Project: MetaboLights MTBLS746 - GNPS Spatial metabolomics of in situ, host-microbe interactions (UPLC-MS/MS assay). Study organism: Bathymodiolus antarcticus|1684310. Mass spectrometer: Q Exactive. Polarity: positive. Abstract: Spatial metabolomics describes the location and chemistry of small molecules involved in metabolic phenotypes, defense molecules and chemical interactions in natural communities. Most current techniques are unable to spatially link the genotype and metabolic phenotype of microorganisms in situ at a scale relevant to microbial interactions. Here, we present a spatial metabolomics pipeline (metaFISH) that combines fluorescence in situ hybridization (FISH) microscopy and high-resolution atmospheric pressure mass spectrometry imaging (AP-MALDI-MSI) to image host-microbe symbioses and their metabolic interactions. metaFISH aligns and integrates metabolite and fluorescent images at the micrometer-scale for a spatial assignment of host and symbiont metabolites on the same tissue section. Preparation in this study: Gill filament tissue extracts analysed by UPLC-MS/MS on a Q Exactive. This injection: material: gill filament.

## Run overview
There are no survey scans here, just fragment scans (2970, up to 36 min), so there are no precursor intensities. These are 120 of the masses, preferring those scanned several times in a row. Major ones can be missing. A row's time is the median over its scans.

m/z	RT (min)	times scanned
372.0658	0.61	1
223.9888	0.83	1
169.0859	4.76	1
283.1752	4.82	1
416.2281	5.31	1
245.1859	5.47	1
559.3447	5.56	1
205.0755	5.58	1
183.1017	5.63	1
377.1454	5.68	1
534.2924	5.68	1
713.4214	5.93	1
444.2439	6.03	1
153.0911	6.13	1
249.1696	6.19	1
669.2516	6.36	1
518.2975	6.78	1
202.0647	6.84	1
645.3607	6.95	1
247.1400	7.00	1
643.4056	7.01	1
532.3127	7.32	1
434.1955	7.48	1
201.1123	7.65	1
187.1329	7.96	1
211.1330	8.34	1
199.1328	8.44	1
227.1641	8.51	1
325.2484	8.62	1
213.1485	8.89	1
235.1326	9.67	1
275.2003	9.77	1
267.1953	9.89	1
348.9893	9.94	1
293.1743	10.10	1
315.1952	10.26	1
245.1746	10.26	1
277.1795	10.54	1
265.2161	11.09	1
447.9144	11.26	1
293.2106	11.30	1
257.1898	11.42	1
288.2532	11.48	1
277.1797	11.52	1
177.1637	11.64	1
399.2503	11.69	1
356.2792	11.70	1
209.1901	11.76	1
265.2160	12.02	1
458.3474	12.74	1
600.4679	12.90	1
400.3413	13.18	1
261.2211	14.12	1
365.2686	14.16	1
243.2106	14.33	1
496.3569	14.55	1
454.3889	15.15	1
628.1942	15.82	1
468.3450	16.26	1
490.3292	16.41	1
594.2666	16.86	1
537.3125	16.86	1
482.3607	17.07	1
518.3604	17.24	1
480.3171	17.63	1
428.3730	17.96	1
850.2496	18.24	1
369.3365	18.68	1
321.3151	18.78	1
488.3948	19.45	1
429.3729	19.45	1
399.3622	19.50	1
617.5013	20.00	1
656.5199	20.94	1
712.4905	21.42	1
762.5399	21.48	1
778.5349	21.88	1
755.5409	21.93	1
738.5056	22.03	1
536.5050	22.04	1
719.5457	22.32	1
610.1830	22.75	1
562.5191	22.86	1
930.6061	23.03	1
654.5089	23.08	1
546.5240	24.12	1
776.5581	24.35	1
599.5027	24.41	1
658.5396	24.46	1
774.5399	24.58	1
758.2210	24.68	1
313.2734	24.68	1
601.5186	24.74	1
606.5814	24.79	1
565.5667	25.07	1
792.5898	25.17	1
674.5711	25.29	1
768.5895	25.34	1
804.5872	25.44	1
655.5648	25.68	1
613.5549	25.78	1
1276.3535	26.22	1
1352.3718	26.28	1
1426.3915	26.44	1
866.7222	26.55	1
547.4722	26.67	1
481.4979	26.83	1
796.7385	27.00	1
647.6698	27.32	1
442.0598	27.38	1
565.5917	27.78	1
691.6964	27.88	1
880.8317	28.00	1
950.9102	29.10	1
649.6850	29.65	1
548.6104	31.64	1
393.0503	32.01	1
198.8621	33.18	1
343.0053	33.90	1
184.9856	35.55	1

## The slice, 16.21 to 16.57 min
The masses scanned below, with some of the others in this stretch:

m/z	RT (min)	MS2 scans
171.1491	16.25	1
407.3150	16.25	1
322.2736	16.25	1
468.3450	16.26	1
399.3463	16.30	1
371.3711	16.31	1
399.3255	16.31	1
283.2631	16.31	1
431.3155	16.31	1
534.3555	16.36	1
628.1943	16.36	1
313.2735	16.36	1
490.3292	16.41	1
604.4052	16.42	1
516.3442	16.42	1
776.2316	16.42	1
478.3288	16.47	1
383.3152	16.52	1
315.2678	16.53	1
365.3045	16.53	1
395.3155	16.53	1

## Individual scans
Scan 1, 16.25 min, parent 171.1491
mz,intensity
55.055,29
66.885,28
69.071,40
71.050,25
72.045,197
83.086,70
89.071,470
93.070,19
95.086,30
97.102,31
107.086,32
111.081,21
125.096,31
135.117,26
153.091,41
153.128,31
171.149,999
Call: [M+H]+ of C9H18N2O; a weak lead is 3-Cyclohexyl-1,1-dimethylurea, CN(C)C(=O)NC1CCCCC1 or something close to it. (p = 0.54).
Annotated peaks:
- 55.055 C4H7+
- 69.071 C5H9+
- 71.050 C4H7O+
- 72.045 C3H6NO+ (C6H13N lost)
- 83.086 C6H11+ (C3H8N2O lost)
- 89.071 C3H9N2O+ (C6H10 lost)
- 93.070 C7H9+
- 95.086 C7H11+ (C2H8N2O lost)
- 97.102 C7H13+ (C2H6N2O lost)
- 107.086 C8H11+
- 111.081 C7H11O+ (C2H8N2 lost)
- 125.096 C8H13O+ (CH6N2 lost)
- 171.149 C9H19N2O+ (precursor)
Ranked candidates for C9H18N2O [M+H]+:
- 31% 3-Cyclohexyl-1,1-dimethylurea, CN(C)C(=O)NC1CCCCC1
- 69% none of these

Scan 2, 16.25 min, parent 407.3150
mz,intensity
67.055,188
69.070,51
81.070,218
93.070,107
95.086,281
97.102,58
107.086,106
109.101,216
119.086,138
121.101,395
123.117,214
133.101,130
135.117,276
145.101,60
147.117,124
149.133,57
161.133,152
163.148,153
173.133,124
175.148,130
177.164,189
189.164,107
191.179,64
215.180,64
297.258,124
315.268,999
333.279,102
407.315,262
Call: Ion formula C25H43O4+; adduct and structure open. (p = 1.00).
Annotated peaks:
- 67.055 C5H7+
- 69.070 C5H9+
- 81.070 C6H9+
- 93.070 C7H9+
- 95.086 C7H11+
- 97.102 C7H13+
- 107.086 C8H11+
- 109.101 C8H13+
- 119.086 C9H11+
- 121.101 C9H13+
- 123.117 C9H15+
- 133.101 C10H13+
- 135.117 C10H15+
- 145.101 C11H13+
- 147.117 C11H15+
- 149.133 C11H17+
- 161.133 C12H17+
- 163.148 C12H19+
- 173.133 C13H17+
- 175.148 C13H19+
- 177.164 C13H21+
- 189.164 C14H21+
- 191.179 C14H23+
- 215.180 C16H23+
- 297.258 C22H33+
- 333.279 C22H37O2+ (C3H6O2 lost)
- 407.315 C25H43O4+ (precursor)

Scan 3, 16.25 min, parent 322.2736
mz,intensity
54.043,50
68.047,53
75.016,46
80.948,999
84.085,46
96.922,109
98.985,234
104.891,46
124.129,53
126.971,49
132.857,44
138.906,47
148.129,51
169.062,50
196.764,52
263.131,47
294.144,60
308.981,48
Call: Tentative composition C20H36NO2+. Some main peaks are unassigned, so the spectrum may be mixed.

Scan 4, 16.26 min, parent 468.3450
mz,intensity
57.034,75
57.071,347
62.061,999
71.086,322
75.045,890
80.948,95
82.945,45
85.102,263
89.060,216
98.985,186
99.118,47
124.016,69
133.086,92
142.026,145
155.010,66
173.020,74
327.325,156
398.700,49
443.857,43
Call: Tentatively the lipid LPE O-18:0 (C23H50NO6P, [M+H]+). (p = 0.69).
Annotated peaks:
- 57.034 C3H5O+
- 57.071 C4H9+
- 62.061 C2H8NO+
- 71.086 C5H11+
- 75.045 C3H7O2+
- 85.102 C6H13+
- 98.985 H4O4P+
- 99.118 C7H15+
- 124.016 C2H7NO3P+
- 142.026 C2H9NO4P+
- 155.010 C3H8O5P+
- 173.020 C3H10O6P+

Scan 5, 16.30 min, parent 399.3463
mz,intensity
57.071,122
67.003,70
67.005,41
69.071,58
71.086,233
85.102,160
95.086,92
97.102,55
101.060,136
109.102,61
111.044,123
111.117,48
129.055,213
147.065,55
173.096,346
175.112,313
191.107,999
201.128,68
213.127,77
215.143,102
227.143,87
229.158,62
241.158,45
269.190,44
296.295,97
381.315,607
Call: Likely formula C24H46O4 ([M+H]+, ion C24H47O4+).

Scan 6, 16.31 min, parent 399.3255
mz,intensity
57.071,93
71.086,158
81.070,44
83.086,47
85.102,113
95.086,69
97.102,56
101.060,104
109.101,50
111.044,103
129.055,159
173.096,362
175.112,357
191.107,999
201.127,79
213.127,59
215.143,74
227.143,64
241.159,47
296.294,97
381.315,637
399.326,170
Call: Likely formula C27H42O2 ([M+H]+, ion C27H43O2+). (p = 0.87).
Annotated peaks:
- 57.071 C4H9+
- 71.086 C5H11+
- 81.070 C6H9+
- 83.086 C6H11+
- 85.102 C6H13+
- 95.086 C7H11+
- 97.102 C7H13+
- 101.060 C5H9O2+
- 109.101 C8H13+
- 111.044 C6H7O2+
- 173.096 C12H13O+
- 175.112 C12H15O+
- 191.107 C12H15O2+
- 201.127 C14H17O+
- 213.127 C15H17O+
- 215.143 C15H19O+
- 227.143 C16H19O+
- 241.159 C17H21O+
- 399.326 C27H43O2+ (precursor)
Ranked candidates for C27H42O2 [M+H]+:
- 44% CC(C)CCCC(C)C1CCC2C3=C(CCC21C)C1(C)CCC(O)CC1=CC3=O
- 6% CC1=C(C=CC2=CCCC3(C)C2CCC3C(C)CCCC(C)C)CC(O)CC1=O
- 50% none of these

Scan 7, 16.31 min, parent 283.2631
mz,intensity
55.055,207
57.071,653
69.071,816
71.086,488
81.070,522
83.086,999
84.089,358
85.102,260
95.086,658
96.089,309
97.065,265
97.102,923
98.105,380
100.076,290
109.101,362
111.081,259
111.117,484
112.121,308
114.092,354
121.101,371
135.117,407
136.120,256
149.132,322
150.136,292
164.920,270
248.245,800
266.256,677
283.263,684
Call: Ion formula C18H35O2+; adduct and structure open. (p = 1.00).
Annotated peaks:
- 55.055 C4H7+
- 57.071 C4H9+
- 69.071 C5H9+
- 71.086 C5H11+
- 81.070 C6H9+
- 83.086 C6H11+
- 85.102 C6H13+
- 95.086 C7H11+
- 97.065 C6H9O+
- 97.102 C7H13+
- 109.101 C8H13+
- 111.081 C7H11O+
- 111.117 C8H15+
- 121.101 C9H13+
- 135.117 C10H15+
- 149.132 C11H17+
- 283.263 C18H35O2+ (precursor)

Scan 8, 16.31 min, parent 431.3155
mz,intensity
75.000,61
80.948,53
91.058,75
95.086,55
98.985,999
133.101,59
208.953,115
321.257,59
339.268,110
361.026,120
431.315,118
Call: Tentative composition C27H43O4+. Some main peaks are unassigned, so the spectrum may be mixed.

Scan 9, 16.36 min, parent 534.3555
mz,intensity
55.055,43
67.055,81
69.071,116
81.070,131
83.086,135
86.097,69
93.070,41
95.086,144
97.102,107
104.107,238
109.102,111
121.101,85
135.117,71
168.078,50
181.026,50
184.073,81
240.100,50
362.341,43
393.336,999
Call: Ion formula C27H53NO7P+; adduct and structure open.

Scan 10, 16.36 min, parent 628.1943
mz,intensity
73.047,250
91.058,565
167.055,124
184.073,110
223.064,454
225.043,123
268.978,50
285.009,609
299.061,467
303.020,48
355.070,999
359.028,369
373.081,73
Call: Reads as siloxane background ion. (p = 0.95)

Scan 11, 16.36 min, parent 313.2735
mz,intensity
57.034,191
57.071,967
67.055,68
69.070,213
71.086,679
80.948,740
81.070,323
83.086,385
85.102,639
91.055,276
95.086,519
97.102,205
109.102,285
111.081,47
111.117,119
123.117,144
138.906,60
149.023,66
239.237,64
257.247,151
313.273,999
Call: Ion formula C19H37O3+; adduct and structure open. (p = 1.00).
Annotated peaks:
- 57.034 C3H5O+
- 57.071 C4H9+
- 67.055 C5H7+
- 69.070 C5H9+
- 71.086 C5H11+
- 81.070 C6H9+
- 83.086 C6H11+
- 85.102 C6H13+
- 91.055 C7H7+
- 95.086 C7H11+
- 97.102 C7H13+
- 109.102 C8H13+
- 111.081 C7H11O+
- 111.117 C8H15+
- 123.117 C9H15+
- 239.237 C16H31O+ (C3H6O2 lost)
- 313.273 C19H37O3+ (precursor)

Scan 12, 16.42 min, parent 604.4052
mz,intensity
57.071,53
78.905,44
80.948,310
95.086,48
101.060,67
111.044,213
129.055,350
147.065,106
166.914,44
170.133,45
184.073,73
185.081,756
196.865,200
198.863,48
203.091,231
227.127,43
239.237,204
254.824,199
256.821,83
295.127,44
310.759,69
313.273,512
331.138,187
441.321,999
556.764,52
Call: Tentative composition C31H58NO10+.
Annotated peaks:
- 57.071 C4H9+
- 95.086 C7H11+
- 101.060 C5H9O2+
- 111.044 C6H7O2+
- 129.055 C6H9O3+
- 147.065 C6H11O4+
- 185.081 C9H13O4+
- 203.091 C9H15O5+
- 239.237 C16H31O+
- 441.321 C25H45O6+

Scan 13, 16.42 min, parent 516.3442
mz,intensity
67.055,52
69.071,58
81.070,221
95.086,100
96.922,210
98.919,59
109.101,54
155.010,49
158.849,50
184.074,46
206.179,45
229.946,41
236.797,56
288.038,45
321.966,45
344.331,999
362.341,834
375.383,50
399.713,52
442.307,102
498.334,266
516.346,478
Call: Tentatively the lipid PE O-22:2 (C27H52NO7P, [M+H-H2O]+). This ion alone may not settle the call. (p = 0.55).
Annotated peaks:
- 67.055 C5H7+
- 69.071 C5H9+
- 81.070 C6H9+
- 95.086 C7H11+
- 109.101 C8H13+
- 155.010 C3H8O5P+
- 184.074 C5H15NO4P+
- 344.331 C24H42N+
- 498.334 C27H49NO5P+ (H2O lost)
- 516.346 C27H51NO6P+ (precursor)

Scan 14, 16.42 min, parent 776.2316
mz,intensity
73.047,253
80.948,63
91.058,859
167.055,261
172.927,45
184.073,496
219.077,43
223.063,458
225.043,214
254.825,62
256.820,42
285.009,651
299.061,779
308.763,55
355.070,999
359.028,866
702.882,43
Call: Reads as siloxane background ion. (p = 0.95)

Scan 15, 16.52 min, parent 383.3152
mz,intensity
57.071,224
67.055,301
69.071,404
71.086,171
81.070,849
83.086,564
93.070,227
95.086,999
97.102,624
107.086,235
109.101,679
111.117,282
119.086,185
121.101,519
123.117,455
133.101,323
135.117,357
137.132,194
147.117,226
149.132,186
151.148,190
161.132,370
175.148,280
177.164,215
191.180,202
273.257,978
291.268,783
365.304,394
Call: Tentatively the lipid MG 20:2 (C23H42O4, [M+H]+). (p = 0.52).
Annotated peaks:
- 57.071 C4H9+
- 67.055 C5H7+
- 69.071 C5H9+
- 71.086 C5H11+
- 81.070 C6H9+
- 83.086 C6H11+
- 93.070 C7H9+
- 95.086 C7H11+
- 97.102 C7H13+
- 107.086 C8H11+
- 109.101 C8H13+
- 111.117 C8H15+
- 119.086 C9H11+
- 121.101 C9H13+
- 123.117 C9H15+
- 133.101 C10H13+
- 135.117 C10H15+
- 137.132 C10H17+
- 147.117 C11H15+
- 149.132 C11H17+
- 151.148 C11H19+
- 161.132 C12H17+
- 175.148 C13H19+
- 177.164 C13H21+
- 191.180 C14H23+

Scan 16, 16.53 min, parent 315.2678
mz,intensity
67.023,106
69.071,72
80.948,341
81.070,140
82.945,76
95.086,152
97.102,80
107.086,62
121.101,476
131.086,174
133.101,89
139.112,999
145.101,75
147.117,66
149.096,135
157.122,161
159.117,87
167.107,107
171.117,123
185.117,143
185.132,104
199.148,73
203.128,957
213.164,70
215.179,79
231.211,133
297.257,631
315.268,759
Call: Tentative composition C22H35O+.

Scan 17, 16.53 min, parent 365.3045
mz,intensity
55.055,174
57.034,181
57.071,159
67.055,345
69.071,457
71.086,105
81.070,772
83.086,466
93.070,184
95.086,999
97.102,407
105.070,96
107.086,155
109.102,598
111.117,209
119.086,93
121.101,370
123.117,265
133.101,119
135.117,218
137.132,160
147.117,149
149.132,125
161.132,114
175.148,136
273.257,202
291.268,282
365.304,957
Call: Ion formula C23H41O3+; adduct and structure open. (p = 0.99). Likely class: Glycerolipids.
Annotated peaks:
- 55.055 C4H7+
- 57.034 C3H5O+
- 57.071 C4H9+
- 67.055 C5H7+
- 69.071 C5H9+
- 71.086 C5H11+
- 81.070 C6H9+
- 83.086 C6H11+
- 93.070 C7H9+
- 95.086 C7H11+
- 97.102 C7H13+
- 105.070 C8H9+
- 107.086 C8H11+
- 109.102 C8H13+
- 111.117 C8H15+
- 119.086 C9H11+
- 121.101 C9H13+
- 123.117 C9H15+
- 133.101 C10H13+
- 135.117 C10H15+
- 137.132 C10H17+
- 147.117 C11H15+
- 149.132 C11H17+
- 161.132 C12H17+
- 175.148 C13H19+
- 365.304 C23H41O3+ (precursor)

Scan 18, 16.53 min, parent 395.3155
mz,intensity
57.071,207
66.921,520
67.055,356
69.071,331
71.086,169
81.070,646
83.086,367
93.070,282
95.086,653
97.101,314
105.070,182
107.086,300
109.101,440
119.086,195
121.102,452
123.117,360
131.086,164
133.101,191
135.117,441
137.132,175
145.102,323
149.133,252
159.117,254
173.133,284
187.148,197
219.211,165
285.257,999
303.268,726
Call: Ion formula C24H43O4+; adduct and structure open. (p = 1.00).
Annotated peaks:
- 57.071 C4H9+
- 67.055 C5H7+
- 69.071 C5H9+
- 71.086 C5H11+
- 81.070 C6H9+
- 83.086 C6H11+
- 93.070 C7H9+
- 95.086 C7H11+
- 97.101 C7H13+
- 105.070 C8H9+
- 107.086 C8H11+
- 109.101 C8H13+
- 119.086 C9H11+
- 121.102 C9H13+
- 123.117 C9H15+
- 131.086 C10H11+
- 133.101 C10H13+
- 135.117 C10H15+
- 137.132 C10H17+
- 145.102 C11H13+
- 149.133 C11H17+
- 159.117 C12H15+
- 173.133 C13H17+
- 187.148 C14H19+
- 219.211 C16H27+

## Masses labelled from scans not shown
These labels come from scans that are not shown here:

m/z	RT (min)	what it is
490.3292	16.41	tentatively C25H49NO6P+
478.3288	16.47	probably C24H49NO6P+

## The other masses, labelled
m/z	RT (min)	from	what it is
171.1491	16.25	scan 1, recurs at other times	tentatively 3-Cyclohexyl-1,1-dimethylurea or an isomer, C9H18N2O [M+H]+ (perhaps background, or a peak's tail)
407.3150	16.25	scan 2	C25H43O4+
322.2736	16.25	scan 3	tentatively C20H36NO2+ (the spectrum may be mixed)
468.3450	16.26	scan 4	tentatively LPE O-18:0, C23H50NO6P [M+H]+
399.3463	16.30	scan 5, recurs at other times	probably C24H46O4 [M+H]+ (perhaps background, or a peak's tail)
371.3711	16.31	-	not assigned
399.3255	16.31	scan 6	probably C27H42O2 [M+H]+
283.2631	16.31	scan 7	C18H35O2+
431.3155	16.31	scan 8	tentatively C27H43O4+ (the spectrum may be mixed)
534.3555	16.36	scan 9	probably C27H53NO7P+
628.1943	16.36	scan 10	probably a siloxane background ion
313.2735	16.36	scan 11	C19H37O3+
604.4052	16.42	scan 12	tentatively C31H58NO10+
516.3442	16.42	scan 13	tentatively PE O-22:2, C27H52NO7P [M+H-H2O]+
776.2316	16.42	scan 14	probably a siloxane background ion
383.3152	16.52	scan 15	tentatively MG 20:2, C23H42O4 [M+H]+
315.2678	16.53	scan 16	tentatively C22H35O+
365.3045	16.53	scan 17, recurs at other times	C23H41O3+ (perhaps background, or a peak's tail)
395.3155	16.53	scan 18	C24H43O4+